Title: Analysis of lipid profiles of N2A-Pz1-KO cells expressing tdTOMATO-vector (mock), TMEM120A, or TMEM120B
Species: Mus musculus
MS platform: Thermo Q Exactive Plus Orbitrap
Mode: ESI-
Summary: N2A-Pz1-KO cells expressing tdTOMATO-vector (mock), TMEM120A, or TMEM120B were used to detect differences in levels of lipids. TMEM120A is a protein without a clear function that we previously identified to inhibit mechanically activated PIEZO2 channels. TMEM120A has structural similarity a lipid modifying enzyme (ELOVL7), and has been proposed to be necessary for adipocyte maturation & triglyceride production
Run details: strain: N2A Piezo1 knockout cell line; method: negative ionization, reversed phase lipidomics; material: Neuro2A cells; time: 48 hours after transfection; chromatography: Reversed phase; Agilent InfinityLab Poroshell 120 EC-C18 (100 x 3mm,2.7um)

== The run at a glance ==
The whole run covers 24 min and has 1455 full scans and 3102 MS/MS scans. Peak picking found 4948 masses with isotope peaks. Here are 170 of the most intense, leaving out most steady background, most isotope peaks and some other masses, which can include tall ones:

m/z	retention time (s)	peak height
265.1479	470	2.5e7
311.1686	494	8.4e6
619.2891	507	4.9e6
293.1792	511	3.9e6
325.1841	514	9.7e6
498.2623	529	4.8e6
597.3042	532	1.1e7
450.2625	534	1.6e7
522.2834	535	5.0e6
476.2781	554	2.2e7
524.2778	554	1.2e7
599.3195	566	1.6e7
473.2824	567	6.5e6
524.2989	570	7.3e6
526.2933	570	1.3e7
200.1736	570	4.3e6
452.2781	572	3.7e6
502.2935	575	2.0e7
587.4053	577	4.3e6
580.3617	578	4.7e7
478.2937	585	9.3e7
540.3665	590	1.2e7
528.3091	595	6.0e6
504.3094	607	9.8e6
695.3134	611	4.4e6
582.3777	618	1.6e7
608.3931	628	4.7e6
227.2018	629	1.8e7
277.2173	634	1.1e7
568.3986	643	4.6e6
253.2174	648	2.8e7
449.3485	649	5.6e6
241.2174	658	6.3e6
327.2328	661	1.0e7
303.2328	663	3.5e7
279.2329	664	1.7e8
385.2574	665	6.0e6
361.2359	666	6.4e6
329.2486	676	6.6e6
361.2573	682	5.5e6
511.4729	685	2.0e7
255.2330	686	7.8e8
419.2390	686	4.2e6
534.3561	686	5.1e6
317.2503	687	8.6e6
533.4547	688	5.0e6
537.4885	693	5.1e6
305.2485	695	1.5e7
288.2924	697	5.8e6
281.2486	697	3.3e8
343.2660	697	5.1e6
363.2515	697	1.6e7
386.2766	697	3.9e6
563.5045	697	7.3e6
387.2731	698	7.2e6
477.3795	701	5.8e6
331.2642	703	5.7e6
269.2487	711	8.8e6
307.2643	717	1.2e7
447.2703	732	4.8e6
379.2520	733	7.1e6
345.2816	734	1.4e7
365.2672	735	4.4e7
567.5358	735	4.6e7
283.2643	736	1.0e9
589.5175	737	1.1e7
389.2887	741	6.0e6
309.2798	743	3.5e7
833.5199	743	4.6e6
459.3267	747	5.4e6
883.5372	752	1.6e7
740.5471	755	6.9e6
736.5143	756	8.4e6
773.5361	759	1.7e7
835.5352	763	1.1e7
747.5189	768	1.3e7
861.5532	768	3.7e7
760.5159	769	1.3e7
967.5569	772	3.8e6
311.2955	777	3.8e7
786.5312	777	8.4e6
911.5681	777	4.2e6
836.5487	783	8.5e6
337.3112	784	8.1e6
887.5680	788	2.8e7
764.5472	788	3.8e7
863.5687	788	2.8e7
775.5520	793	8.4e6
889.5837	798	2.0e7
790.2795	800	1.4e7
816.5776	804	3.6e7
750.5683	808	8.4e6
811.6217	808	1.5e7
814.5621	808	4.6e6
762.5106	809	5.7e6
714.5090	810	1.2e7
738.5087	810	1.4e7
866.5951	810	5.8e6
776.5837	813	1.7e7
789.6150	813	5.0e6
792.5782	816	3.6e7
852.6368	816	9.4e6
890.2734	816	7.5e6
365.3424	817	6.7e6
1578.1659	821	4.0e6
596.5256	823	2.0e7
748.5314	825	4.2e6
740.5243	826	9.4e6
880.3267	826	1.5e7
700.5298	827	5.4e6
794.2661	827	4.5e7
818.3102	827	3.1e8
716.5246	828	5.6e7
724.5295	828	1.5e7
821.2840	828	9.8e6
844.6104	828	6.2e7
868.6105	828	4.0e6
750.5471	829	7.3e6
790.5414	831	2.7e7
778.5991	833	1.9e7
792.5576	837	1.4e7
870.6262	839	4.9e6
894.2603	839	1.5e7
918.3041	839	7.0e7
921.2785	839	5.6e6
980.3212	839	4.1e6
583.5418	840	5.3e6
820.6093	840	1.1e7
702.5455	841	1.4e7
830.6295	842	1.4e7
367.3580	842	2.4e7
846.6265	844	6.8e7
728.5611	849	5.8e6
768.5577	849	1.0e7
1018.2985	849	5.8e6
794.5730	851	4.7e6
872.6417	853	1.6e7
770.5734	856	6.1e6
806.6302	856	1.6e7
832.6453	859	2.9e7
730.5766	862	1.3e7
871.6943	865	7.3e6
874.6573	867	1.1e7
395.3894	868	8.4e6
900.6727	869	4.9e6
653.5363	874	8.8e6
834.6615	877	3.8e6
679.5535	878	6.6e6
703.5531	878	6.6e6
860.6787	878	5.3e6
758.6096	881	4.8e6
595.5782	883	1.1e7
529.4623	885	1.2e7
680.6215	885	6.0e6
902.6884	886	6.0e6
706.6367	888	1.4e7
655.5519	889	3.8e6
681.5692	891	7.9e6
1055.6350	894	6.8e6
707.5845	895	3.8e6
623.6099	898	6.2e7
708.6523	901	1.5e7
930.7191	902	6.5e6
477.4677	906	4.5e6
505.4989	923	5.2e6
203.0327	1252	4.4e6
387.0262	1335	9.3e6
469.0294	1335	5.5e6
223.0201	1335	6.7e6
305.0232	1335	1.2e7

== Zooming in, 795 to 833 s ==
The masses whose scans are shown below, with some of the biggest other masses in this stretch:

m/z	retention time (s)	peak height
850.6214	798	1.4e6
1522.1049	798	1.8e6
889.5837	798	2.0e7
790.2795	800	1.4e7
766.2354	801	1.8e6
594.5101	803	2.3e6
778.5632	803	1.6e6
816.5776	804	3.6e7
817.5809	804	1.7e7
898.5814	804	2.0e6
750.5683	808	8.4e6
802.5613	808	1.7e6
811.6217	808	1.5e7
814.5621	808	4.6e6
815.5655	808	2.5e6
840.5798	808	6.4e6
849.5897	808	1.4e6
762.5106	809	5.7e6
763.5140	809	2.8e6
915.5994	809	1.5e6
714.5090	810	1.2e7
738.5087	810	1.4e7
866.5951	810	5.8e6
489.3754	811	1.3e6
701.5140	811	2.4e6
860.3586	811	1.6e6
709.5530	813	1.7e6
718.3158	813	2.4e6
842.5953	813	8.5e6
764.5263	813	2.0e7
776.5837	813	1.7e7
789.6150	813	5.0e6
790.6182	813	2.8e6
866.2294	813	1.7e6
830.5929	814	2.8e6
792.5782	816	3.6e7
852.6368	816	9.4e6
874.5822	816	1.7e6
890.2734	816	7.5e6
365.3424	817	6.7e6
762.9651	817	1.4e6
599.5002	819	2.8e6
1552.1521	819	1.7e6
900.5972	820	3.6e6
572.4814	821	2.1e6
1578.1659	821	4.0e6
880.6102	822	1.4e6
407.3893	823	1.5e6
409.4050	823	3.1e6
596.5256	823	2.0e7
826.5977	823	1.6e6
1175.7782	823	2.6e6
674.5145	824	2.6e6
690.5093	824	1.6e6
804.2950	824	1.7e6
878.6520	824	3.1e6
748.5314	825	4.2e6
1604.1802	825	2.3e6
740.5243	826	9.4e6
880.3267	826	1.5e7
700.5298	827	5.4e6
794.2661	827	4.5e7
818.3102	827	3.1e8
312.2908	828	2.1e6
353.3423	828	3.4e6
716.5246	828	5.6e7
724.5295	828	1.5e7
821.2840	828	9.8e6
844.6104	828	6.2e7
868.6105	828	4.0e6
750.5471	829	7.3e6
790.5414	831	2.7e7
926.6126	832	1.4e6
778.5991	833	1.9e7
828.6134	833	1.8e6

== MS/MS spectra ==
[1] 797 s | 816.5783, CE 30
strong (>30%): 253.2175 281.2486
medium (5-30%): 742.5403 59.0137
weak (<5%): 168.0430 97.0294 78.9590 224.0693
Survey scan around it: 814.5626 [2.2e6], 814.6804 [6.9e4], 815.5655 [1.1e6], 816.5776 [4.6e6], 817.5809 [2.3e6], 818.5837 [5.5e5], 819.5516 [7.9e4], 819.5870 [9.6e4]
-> The fragments point to phosphatidylcholine: PC 16:1_18:1, C42H80NO8P, [M+CH3COO]-. Double-bond positions are not determined.
Fragment ions:
- 59.0137 = C2H3O2-
- 168.0430 = C4H11NO4P-
- 253.2175 = C16H29O2-
- 281.2486 = C18H33O2-
- 742.5403 = C41H77NO8P-

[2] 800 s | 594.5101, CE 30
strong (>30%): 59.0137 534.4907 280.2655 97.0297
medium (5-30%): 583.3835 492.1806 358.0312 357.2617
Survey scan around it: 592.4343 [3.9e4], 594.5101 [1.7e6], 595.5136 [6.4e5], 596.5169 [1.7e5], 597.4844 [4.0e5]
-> A weak lead: Cer 34:2;O2, C34H65NO3, [M+CH3COO]-.
Fragment ions:
- 59.0137 = C2H3O2-
- 97.0297 = C5H5O2-
- 280.2655 = C18H34NO-
- 534.4907 = C34H64NO3-

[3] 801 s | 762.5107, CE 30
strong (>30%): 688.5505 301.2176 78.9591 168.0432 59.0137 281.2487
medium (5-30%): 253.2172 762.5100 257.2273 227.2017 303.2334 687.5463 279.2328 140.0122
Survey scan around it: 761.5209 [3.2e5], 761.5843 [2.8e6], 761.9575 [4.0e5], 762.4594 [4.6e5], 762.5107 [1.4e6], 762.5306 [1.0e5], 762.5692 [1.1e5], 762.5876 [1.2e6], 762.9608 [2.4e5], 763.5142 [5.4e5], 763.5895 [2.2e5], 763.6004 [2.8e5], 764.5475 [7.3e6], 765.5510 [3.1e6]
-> Ion formula probably C43H73NO8P-. Likely class: Glycerophospholipids. The spectrum may be mixed.
Fragment ions:
- 59.0137 = C2H3O2-
- 78.9591 = O3P-
- 140.0122 = C2H7NO4P-
- 168.0432 = C4H11NO4P-
- 227.2017 = C14H27O2-
- 253.2172 = C16H29O2-
- 257.2273 = C19H29-
- 279.2328 = C18H31O2-
- 281.2487 = C18H33O2-
- 301.2176 = C20H29O2-
- 303.2334 = C20H31O2-
- 762.5100 = precursor

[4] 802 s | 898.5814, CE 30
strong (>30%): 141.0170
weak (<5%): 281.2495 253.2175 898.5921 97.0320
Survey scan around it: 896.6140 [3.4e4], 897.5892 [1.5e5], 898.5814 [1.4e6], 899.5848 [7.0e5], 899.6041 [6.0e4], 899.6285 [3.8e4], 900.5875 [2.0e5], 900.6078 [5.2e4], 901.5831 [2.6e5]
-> Ion formula probably C48H85NO12P-. Another ion of the same compound would help confirm this. Much of the strong signal is not assigned to this ion.

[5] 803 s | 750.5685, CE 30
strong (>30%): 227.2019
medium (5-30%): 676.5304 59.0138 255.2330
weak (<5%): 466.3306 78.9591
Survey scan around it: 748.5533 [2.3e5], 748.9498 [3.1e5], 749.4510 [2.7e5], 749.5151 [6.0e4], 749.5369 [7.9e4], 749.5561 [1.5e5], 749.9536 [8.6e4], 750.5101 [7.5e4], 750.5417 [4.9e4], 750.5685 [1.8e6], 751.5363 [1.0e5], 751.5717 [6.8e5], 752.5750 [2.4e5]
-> Likely formula C38H78NO7P ([M+CH3COO]-, ion C40H81NO9P-). Likely class: Glycerophospholipids.
Fragment ions:
- 59.0138 = C2H3O2-
- 227.2019 = C14H27O2-
- 255.2330 = C16H31O2-
- 466.3306 = C23H49NO6P-
- 676.5304 = C37H75NO7P-

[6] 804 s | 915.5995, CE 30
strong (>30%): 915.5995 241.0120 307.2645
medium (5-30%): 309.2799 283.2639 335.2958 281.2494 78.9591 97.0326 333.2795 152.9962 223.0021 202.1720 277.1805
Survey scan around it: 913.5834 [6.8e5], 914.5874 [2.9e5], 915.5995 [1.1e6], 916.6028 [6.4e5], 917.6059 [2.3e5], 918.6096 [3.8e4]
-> Fragments are those of a phosphatidylinositol. Mass fits PI 40:3, C49H89O13P, as [M-H]-.
Fragment ions:
- 78.9591 = O3P-
- 152.9962 = C3H6O5P-
- 202.1720 = C15H22-•
- 223.0021 = C6H8O7P-
- 241.0120 = C6H10O8P-
- 277.1805 = C17H25O3-
- 281.2494 = C18H33O2-
- 283.2639 = C18H35O2-
- 307.2645 = C20H35O2-
- 309.2799 = C20H37O2-
- 333.2795 = C22H37O2-
- 335.2958 = C22H39O2-
- 915.5995 = precursor

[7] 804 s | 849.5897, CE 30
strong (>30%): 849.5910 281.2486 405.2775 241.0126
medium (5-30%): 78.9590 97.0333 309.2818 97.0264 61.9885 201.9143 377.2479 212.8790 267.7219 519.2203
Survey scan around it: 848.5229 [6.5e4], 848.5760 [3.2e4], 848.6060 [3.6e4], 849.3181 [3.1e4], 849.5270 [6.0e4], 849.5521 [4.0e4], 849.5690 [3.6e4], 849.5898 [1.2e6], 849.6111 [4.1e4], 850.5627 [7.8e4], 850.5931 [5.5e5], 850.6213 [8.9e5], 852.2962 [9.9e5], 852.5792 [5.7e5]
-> Ion formula C45H86O12P-; adduct and structure open.
Fragment ions:
- 78.9590 = O3P-
- 281.2486 = C18H33O2-
- 309.2818 = C20H37O2-
- 849.5910 = precursor

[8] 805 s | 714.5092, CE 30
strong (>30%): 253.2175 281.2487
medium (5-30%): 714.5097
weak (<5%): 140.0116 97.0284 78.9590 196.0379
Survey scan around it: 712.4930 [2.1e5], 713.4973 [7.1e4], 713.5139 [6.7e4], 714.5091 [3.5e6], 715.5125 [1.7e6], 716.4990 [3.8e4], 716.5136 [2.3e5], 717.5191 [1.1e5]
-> phosphatidylethanolamine; PE 16:1_18:1; C39H74NO8P; [M-H]-.
Fragment ions:
- 97.0284 = C5H5O2-
- 140.0116 = C2H7NO4P-
- 253.2175 = C16H29O2-
- 281.2487 = C18H33O2-
- 714.5097 = precursor

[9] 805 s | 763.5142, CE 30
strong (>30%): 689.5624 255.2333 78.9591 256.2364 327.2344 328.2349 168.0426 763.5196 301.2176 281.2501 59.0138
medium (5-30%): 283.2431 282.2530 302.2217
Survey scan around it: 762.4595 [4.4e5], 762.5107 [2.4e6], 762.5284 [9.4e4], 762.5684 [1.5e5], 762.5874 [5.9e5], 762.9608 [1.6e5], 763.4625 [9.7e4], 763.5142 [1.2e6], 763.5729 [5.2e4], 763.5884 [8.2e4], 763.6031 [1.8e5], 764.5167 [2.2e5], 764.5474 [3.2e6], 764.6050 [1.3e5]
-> Ion formula C43H73NO8P-; adduct and structure open. Likely class: Glycerophospholipids. What was isolated is the M+1 isotope of that ion.

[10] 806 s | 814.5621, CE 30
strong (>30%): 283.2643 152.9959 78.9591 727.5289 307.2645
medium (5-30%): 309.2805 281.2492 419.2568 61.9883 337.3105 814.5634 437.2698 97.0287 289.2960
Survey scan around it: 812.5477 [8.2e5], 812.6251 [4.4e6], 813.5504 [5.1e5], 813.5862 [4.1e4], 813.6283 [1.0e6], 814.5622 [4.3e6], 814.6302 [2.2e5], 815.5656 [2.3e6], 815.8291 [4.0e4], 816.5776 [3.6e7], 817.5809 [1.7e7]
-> phosphatidylserine; PS 38:2; C44H82NO10P; [M-H]-.
Fragment ions:
- 78.9591 = O3P-
- 97.0287 = C5H5O2-
- 152.9959 = C3H6O5P-
- 281.2492 = C18H33O2-
- 283.2643 = C18H35O2-
- 307.2645 = C20H35O2-
- 309.2805 = C20H37O2-
- 337.3105 = C22H41O2-
- 727.5289 = C41H76O8P-
- 814.5634 = precursor

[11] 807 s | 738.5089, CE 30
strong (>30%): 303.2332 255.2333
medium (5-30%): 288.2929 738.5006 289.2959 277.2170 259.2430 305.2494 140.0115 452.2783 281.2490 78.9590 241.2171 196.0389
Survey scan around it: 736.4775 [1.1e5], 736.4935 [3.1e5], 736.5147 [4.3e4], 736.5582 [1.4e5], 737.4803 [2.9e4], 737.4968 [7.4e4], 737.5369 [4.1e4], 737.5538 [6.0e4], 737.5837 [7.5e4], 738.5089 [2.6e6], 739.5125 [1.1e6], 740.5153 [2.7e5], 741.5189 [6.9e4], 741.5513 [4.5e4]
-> Level 3: PE 16:0_20:4 | C41H74NO8P | [M-H]-.
Fragment ions:
- 78.9590 = O3P-
- 140.0115 = C2H7NO4P-
- 196.0389 = C5H11NO5P-
- 241.2171 = C15H29O2-
- 255.2333 = C16H31O2-
- 259.2430 = C19H31-
- 277.2170 = C18H29O2-
- 281.2490 = C18H33O2-
- 288.2929 = C17H38NO2-
- 303.2332 = C20H31O2-
- 305.2494 = C20H33O2-
- 452.2783 = C21H43NO7P-
- 738.5006 = precursor

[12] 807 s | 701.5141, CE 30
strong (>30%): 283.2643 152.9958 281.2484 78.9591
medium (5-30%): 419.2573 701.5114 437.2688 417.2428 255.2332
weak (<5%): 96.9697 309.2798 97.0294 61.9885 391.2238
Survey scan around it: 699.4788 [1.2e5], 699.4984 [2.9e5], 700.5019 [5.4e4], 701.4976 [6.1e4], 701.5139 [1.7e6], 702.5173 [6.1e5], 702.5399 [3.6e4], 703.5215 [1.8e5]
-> Fragments are those of a phosphatidic acid. Mass fits PA 18:0_18:1, C39H75O8P, as [M-H]-.
Fragment ions:
- 78.9591 = O3P-
- 96.9697 = H2O4P-
- 152.9958 = C3H6O5P-
- 255.2332 = C16H31O2-
- 281.2484 = C18H33O2-
- 283.2643 = C18H35O2-
- 309.2798 = C20H37O2-
- 417.2428 = C21H38O6P-
- 419.2573 = C21H40O6P-
- 437.2688 = C21H42O7P-
- 701.5114 = precursor

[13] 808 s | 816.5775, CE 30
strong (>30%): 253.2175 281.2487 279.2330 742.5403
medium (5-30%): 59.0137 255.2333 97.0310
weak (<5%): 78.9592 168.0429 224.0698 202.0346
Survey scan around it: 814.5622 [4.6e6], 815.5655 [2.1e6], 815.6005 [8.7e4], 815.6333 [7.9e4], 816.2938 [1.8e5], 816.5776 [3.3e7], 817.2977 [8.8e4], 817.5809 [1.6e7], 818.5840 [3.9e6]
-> Lipid: PC 16:1_18:1 (C42H80NO8P, [M+CH3COO]-).
Fragment ions:
- 59.0137 = C2H3O2-
- 78.9592 = O3P-
- 168.0429 = C4H11NO4P-
- 253.2175 = C16H29O2-
- 255.2333 = C16H31O2-
- 279.2330 = C18H31O2-
- 281.2487 = C18H33O2-
- 742.5403 = C41H77NO8P-

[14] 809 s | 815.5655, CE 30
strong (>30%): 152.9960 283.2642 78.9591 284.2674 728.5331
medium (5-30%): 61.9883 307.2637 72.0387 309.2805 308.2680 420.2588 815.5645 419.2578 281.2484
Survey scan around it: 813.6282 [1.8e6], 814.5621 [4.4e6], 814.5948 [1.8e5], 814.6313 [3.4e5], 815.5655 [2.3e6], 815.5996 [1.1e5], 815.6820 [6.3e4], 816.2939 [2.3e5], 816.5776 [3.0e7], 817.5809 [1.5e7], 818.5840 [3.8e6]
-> Ion formula C44H81NO10P-; adduct and structure open. What was isolated is the M+1 isotope of that ion.

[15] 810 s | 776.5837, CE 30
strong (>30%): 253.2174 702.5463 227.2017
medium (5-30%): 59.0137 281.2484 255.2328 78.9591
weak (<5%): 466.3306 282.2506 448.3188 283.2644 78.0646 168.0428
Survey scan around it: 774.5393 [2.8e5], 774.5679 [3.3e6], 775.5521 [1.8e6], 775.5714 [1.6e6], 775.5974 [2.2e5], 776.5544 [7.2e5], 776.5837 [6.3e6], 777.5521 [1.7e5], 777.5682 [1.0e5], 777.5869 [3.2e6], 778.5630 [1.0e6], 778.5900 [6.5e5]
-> PC O-32:1, C40H80NO7P, [M+CH3COO]- (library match).
Fragment ions:
- 168.0428 = C4H11NO4P-
- 227.2017 = C14H27O2-
- 253.2174 = C16H29O2-
- 255.2328 = C16H31O2-
- 281.2484 = C18H33O2-
- 448.3188 = C23H47NO5P-
- 466.3306 = C23H49NO6P-
- 702.5463 = C39H77NO7P-

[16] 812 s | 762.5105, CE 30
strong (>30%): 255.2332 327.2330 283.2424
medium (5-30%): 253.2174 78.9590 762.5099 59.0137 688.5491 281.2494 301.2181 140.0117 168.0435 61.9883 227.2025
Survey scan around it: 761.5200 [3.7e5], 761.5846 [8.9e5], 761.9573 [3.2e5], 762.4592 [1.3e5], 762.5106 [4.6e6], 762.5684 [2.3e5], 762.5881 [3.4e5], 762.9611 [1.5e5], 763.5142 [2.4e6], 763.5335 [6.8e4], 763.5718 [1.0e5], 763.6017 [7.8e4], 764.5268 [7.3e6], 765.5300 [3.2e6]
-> Fragments are those of a phosphatidylethanolamine. Mass fits PE 16:0_22:6, C43H74NO8P, as [M-H]-. Double-bond positions are not determined.
Fragment ions:
- 59.0137 = C2H3O2-
- 78.9590 = O3P-
- 140.0117 = C2H7NO4P-
- 168.0435 = C4H11NO4P-
- 227.2025 = C14H27O2-
- 253.2174 = C16H29O2-
- 255.2332 = C16H31O2-
- 281.2494 = C18H33O2-
- 283.2424 = C21H31-
- 301.2181 = C20H29O2-
- 762.5099 = precursor

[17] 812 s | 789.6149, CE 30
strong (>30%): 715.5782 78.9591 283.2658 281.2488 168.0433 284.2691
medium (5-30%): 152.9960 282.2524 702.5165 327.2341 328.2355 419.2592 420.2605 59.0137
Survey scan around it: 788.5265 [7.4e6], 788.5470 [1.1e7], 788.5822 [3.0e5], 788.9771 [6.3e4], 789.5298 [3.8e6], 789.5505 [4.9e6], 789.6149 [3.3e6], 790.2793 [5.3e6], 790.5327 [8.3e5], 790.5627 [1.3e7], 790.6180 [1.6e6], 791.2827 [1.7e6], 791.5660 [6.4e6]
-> Likely formula C41H83N2O6P ([M+CH3COO]-, ion C43H86N2O8P-).
Fragment ions:
- 59.0137 = C2H3O2-
- 78.9591 = O3P-
- 152.9960 = C3H6O5P-
- 168.0433 = C4H11NO4P-
- 281.2488 = C18H33O2-
- 283.2658 = C18H35O2-
- 327.2341 = C22H31O2-
- 715.5782 = C40H80N2O6P-

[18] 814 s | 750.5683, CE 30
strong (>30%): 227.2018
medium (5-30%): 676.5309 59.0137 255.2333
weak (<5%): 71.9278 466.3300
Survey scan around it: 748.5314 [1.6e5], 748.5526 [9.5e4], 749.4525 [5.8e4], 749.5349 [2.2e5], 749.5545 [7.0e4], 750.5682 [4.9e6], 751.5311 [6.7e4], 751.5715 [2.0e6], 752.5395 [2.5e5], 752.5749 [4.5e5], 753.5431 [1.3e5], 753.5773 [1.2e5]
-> Likely formula C38H78NO7P ([M+CH3COO]-, ion C40H81NO9P-).
Fragment ions:
- 59.0137 = C2H3O2-
- 227.2018 = C14H27O2-
- 255.2333 = C16H31O2-
- 466.3300 = C23H49NO6P-
- 676.5309 = C37H75NO7P-

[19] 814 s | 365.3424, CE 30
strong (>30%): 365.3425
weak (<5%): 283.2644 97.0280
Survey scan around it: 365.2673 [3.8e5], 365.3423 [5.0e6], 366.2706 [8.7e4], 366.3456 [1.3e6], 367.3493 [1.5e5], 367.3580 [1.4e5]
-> Ion formula C24H45O2-; adduct and structure open.
Fragment ions:
- 283.2644 = C18H35O2-
- 365.3425 = precursor

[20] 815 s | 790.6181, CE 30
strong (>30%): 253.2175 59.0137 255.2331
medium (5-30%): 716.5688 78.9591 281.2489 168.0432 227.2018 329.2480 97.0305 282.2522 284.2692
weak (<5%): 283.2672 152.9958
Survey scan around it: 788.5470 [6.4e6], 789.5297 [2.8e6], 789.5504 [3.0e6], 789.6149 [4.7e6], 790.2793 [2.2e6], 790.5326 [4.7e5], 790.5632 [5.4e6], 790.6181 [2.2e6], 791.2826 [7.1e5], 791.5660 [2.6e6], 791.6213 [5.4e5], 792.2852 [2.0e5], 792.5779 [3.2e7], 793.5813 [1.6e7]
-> Lipid SM 36:1;O2 (C41H83N2O6P, [M+CH3COO]-); chains and positions are not fixed. What was isolated is the M+1 isotope of that ion. The spectrum may be mixed.

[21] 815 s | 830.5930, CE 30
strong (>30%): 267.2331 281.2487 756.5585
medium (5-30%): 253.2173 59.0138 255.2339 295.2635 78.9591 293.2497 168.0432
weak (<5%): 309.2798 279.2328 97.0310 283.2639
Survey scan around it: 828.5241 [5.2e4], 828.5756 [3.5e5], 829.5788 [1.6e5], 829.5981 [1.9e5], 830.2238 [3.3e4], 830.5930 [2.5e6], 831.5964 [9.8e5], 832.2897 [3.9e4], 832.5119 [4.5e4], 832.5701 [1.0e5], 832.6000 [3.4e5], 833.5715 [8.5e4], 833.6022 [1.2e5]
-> Lipid: PC 17:1_18:1 (C43H82NO8P, [M+CH3COO]-).
Fragment ions:
- 59.0138 = C2H3O2-
- 78.9591 = O3P-
- 168.0432 = C4H11NO4P-
- 253.2173 = C16H29O2-
- 255.2339 = C16H31O2-
- 267.2331 = C17H31O2-
- 281.2487 = C18H33O2-
- 293.2497 = C19H33O2-
- 295.2635 = C19H35O2-
- 309.2798 = C20H37O2-

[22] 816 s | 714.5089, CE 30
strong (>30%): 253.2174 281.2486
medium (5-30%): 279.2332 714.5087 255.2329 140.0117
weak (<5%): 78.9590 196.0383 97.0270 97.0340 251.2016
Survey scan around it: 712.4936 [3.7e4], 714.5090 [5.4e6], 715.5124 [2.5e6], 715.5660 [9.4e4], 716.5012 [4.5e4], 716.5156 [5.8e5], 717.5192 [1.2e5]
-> phosphatidylethanolamine; PE 16:1_18:1; C39H74NO8P; [M-H]-.
Fragment ions:
- 78.9590 = O3P-
- 140.0117 = C2H7NO4P-
- 253.2174 = C16H29O2-
- 255.2329 = C16H31O2-
- 279.2332 = C18H31O2-
- 281.2486 = C18H33O2-
- 714.5087 = precursor

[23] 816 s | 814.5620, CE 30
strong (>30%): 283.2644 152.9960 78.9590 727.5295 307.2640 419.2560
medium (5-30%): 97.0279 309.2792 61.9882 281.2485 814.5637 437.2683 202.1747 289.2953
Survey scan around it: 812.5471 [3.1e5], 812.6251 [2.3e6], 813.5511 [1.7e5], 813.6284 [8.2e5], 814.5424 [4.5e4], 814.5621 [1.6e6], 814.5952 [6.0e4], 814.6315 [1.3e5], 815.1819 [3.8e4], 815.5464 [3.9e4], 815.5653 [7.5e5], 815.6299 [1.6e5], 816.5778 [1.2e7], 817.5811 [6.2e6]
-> PS 38:2, C44H82NO10P, [M-H]-; phosphatidylserine by its class-specific fragments.
Fragment ions:
- 78.9590 = O3P-
- 152.9960 = C3H6O5P-
- 281.2485 = C18H33O2-
- 283.2644 = C18H35O2-
- 307.2640 = C20H35O2-
- 309.2792 = C20H37O2-
- 419.2560 = C21H40O6P-
- 727.5295 = C41H76O8P-
- 814.5637 = precursor

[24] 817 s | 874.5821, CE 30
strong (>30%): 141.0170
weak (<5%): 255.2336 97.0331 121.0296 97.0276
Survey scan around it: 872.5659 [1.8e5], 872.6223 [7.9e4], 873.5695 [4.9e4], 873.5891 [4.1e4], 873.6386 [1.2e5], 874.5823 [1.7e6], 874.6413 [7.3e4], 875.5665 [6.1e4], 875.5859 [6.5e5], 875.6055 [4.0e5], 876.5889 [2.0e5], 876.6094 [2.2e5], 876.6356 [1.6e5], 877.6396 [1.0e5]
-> Ion formula C46H85NO12P-; adduct and structure open. Another ion of the same compound would help confirm this. Much of the strong signal is not assigned to this ion.

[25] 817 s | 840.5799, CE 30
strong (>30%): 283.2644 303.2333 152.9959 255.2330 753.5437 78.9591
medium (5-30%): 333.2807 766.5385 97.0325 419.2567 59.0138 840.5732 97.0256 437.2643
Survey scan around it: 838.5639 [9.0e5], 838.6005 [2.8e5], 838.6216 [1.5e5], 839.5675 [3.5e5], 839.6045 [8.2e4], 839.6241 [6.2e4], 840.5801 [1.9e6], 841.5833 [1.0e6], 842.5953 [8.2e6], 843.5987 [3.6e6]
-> Likely formula C46H84NO10P ([M-H]-, ion C46H83NO10P-). Likely class: Glycerophospholipids.
Fragment ions:
- 59.0138 = C2H3O2-
- 78.9591 = O3P-
- 152.9959 = C3H6O5P-
- 255.2330 = C16H31O2-
- 283.2644 = C18H35O2-
- 303.2333 = C20H31O2-
- 333.2807 = C22H37O2-
- 753.5437 = C43H78O8P-
- 766.5385 = C43H77NO8P-
- 840.5732 = precursor

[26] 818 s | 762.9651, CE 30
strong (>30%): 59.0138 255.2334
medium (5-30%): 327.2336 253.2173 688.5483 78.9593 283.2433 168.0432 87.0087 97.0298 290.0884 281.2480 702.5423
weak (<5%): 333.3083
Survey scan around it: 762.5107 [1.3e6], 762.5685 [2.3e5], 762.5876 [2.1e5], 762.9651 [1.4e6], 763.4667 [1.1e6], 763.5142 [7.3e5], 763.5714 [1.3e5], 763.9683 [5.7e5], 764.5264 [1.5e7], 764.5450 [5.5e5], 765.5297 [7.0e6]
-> Likely multiply charged ion. Another ion of the same compound would help confirm this. The spectrum may be mixed.

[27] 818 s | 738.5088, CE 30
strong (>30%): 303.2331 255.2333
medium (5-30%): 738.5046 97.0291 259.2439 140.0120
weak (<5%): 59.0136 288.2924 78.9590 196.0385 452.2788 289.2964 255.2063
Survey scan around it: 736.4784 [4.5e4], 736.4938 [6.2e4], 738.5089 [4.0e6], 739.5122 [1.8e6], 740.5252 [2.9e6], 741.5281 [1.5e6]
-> Lipid: PE 16:0_20:4 (C41H74NO8P, [M-H]-).
Fragment ions:
- 97.0291 = C5H5O2-
- 140.0120 = C2H7NO4P-
- 255.2333 = C16H31O2-
- 259.2439 = C19H31-
- 303.2331 = C20H31O2-
- 738.5046 = precursor

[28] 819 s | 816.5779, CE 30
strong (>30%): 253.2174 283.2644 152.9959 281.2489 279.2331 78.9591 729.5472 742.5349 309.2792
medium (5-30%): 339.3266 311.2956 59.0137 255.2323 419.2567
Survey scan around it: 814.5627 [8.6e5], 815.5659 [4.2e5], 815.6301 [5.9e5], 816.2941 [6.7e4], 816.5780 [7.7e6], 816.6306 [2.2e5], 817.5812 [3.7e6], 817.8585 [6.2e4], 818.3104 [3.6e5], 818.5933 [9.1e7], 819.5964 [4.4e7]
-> Likely formula C44H84NO10P ([M-H]-, ion C44H83NO10P-). Likely class: Glycerophospholipids.
Fragment ions:
- 59.0137 = C2H3O2-
- 78.9591 = O3P-
- 152.9959 = C3H6O5P-
- 253.2174 = C16H29O2-
- 255.2323 = C16H31O2-
- 279.2331 = C18H31O2-
- 281.2489 = C18H33O2-
- 283.2644 = C18H35O2-
- 309.2792 = C20H37O2-
- 311.2956 = C20H39O2-
- 339.3266 = C22H43O2-
- 742.5349 = C41H77NO8P-

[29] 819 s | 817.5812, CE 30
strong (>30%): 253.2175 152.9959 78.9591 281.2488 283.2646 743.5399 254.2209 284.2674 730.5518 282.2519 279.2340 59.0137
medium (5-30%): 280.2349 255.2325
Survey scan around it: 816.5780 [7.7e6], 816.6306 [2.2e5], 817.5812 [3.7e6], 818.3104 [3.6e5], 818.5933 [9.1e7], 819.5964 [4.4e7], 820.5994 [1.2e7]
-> Probably PS 38:1, C44H84NO10P, as [M-H]-. What was isolated is the M+1 isotope of that ion.

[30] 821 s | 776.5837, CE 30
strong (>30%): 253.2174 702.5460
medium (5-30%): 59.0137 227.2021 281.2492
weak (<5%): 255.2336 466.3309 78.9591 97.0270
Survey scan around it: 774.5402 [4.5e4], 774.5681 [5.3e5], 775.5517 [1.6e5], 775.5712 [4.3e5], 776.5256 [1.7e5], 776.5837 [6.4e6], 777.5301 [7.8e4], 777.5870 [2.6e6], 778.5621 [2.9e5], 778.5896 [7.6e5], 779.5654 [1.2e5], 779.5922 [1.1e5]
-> Likely formula C40H80NO7P ([M+CH3COO]-, ion C42H83NO9P-).
Fragment ions:
- 59.0137 = C2H3O2-
- 227.2021 = C14H27O2-
- 253.2174 = C16H29O2-
- 255.2336 = C16H31O2-
- 281.2492 = C18H33O2-
- 702.5460 = C39H77NO7P-

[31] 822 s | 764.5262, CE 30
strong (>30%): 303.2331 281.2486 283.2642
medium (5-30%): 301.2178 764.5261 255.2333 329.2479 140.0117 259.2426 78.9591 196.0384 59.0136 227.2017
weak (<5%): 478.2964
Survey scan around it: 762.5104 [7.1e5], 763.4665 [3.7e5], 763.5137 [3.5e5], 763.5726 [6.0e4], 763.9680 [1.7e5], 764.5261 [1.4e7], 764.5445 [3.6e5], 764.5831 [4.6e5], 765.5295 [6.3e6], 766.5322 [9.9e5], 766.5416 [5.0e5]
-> PE 38:5, C43H76NO8P, [M-H]-; phosphatidylethanolamine by its class-specific fragments.
Fragment ions:
- 59.0136 = C2H3O2-
- 78.9591 = O3P-
- 140.0117 = C2H7NO4P-
- 196.0384 = C5H11NO5P-
- 227.2017 = C14H27O2-
- 255.2333 = C16H31O2-
- 259.2426 = C19H31-
- 281.2486 = C18H33O2-
- 283.2642 = C18H35O2-
- 301.2178 = C20H29O2-
- 303.2331 = C20H31O2-
- 329.2479 = C22H33O2-
- 478.2964 = C23H45NO7P-
- 764.5261 = precursor

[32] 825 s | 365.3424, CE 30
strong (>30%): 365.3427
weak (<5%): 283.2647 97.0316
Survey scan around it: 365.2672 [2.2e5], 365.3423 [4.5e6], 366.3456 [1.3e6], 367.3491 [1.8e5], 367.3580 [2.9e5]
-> Ion formula C24H45O2-; adduct and structure open.
Fragment ions:
- 283.2647 = C18H35O2-
- 365.3427 = precursor

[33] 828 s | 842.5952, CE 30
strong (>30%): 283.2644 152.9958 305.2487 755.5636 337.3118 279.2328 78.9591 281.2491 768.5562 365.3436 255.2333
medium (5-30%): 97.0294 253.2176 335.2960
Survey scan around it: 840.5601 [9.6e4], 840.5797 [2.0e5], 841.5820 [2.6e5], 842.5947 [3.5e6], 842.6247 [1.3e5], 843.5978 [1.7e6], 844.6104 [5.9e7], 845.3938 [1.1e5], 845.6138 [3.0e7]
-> Ion formula probably C46H85NO10P-.
Fragment ions:
- 78.9591 = O3P-
- 97.0294 = C5H5O2-
- 152.9958 = C3H6O5P-
- 253.2176 = C16H29O2-
- 255.2333 = C16H31O2-
- 279.2328 = C18H31O2-
- 281.2491 = C18H33O2-
- 283.2644 = C18H35O2-
- 305.2487 = C20H33O2-
- 335.2960 = C22H39O2-
- 337.3118 = C22H41O2-
- 365.3436 = C24H45O2-
- 768.5562 = C43H79NO8P-

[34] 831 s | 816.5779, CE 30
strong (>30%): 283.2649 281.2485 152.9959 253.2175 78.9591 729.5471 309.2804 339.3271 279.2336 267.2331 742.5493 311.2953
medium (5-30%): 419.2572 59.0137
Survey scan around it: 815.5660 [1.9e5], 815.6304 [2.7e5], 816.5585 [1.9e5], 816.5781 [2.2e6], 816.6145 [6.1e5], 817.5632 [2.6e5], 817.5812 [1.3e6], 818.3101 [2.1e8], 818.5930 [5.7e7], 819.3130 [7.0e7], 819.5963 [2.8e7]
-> Level 3: PS 38:1 | C44H84NO10P | [M-H]-. Sum composition; the individual chains are not resolved.
Fragment ions:
- 59.0137 = C2H3O2-
- 78.9591 = O3P-
- 152.9959 = C3H6O5P-
- 253.2175 = C16H29O2-
- 267.2331 = C17H31O2-
- 279.2336 = C18H31O2-
- 281.2485 = C18H33O2-
- 283.2649 = C18H35O2-
- 309.2804 = C20H37O2-
- 311.2953 = C20H39O2-
- 339.3271 = C22H43O2-
- 729.5471 = C41H78O8P-

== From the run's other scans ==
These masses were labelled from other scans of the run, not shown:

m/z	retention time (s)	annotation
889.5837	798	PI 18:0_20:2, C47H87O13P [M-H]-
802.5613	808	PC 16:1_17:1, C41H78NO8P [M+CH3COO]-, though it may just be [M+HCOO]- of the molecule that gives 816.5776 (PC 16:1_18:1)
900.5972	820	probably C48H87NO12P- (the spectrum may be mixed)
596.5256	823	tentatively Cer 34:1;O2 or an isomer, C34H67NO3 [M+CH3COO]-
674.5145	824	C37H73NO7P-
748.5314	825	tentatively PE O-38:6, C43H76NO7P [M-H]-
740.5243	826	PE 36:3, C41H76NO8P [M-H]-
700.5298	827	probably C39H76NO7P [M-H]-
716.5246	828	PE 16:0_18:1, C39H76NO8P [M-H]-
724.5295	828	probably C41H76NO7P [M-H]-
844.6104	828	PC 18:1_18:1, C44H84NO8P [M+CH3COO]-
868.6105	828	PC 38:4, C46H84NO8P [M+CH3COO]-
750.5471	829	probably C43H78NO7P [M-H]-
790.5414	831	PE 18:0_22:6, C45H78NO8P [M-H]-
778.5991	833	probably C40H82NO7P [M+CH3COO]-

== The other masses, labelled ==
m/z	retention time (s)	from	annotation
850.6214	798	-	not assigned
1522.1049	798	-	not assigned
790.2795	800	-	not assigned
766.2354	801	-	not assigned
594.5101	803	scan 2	tentatively Cer 34:2;O2, C34H65NO3 [M+CH3COO]-
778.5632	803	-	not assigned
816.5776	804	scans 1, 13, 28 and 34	PC 16:1_18:1, C42H80NO8P [M+CH3COO]-
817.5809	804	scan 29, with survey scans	probably an isotope peak of 816.5776
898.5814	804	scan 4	tentatively C48H85NO12P- (the spectrum may be mixed)
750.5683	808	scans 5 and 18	probably C38H78NO7P [M+CH3COO]-
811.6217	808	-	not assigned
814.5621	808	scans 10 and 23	PS 38:2, C44H82NO10P [M-H]-
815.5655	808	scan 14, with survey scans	probably an isotope peak of 814.5621
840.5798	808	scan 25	probably C46H84NO10P [M-H]-
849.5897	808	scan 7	C45H86O12P-
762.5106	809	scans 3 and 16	PE 16:0_22:6, C43H74NO8P [M-H]-
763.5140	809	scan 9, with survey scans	probably an isotope peak of 762.5106
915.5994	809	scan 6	PI 40:3, C49H89O13P [M-H]-
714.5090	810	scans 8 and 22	PE 16:1_18:1, C39H74NO8P [M-H]-
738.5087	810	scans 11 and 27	PE 16:0_20:4, C41H74NO8P [M-H]-
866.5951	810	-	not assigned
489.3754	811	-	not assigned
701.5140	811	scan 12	PA 18:0_18:1, C39H75O8P [M-H]-
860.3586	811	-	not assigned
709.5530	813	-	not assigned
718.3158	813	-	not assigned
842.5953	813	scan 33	tentatively C46H85NO10P-
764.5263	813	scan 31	PE 38:5, C43H76NO8P [M-H]-
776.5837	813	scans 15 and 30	putatively PC O-32:1, C40H80NO7P [M+CH3COO]-
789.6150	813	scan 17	probably C41H83N2O6P [M+CH3COO]-
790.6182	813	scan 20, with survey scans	probably an isotope peak of 789.6150
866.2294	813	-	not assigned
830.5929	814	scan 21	PC 17:1_18:1, C43H82NO8P [M+CH3COO]-
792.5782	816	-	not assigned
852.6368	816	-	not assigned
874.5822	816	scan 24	probably C46H85NO12P- (the spectrum may be mixed)
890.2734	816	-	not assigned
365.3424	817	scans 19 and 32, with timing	C24H45O2-, probably an in-source fragment of the molecule that gives 842.5953 (tentatively C46H85NO10P-)
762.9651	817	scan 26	probably a multiply charged ion
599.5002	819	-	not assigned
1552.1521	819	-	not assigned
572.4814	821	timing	probably [M+Cl]- of the molecule that gives 596.5256 (tentatively Cer 34:1;O2 or an isomer)
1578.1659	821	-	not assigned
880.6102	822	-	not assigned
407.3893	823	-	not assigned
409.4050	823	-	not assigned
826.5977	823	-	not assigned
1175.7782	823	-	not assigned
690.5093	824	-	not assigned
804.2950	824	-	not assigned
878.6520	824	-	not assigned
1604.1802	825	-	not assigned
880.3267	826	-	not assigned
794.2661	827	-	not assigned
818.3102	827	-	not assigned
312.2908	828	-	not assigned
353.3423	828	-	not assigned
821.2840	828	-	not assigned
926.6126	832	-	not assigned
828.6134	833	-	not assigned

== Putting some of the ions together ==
- At 823 s, 2 masses probably come from one molecule, tentatively Cer 34:1;O2 or an isomer (C34H67NO3): 596.5256 [M+CH3COO]- and 572.4814 [M+Cl]-.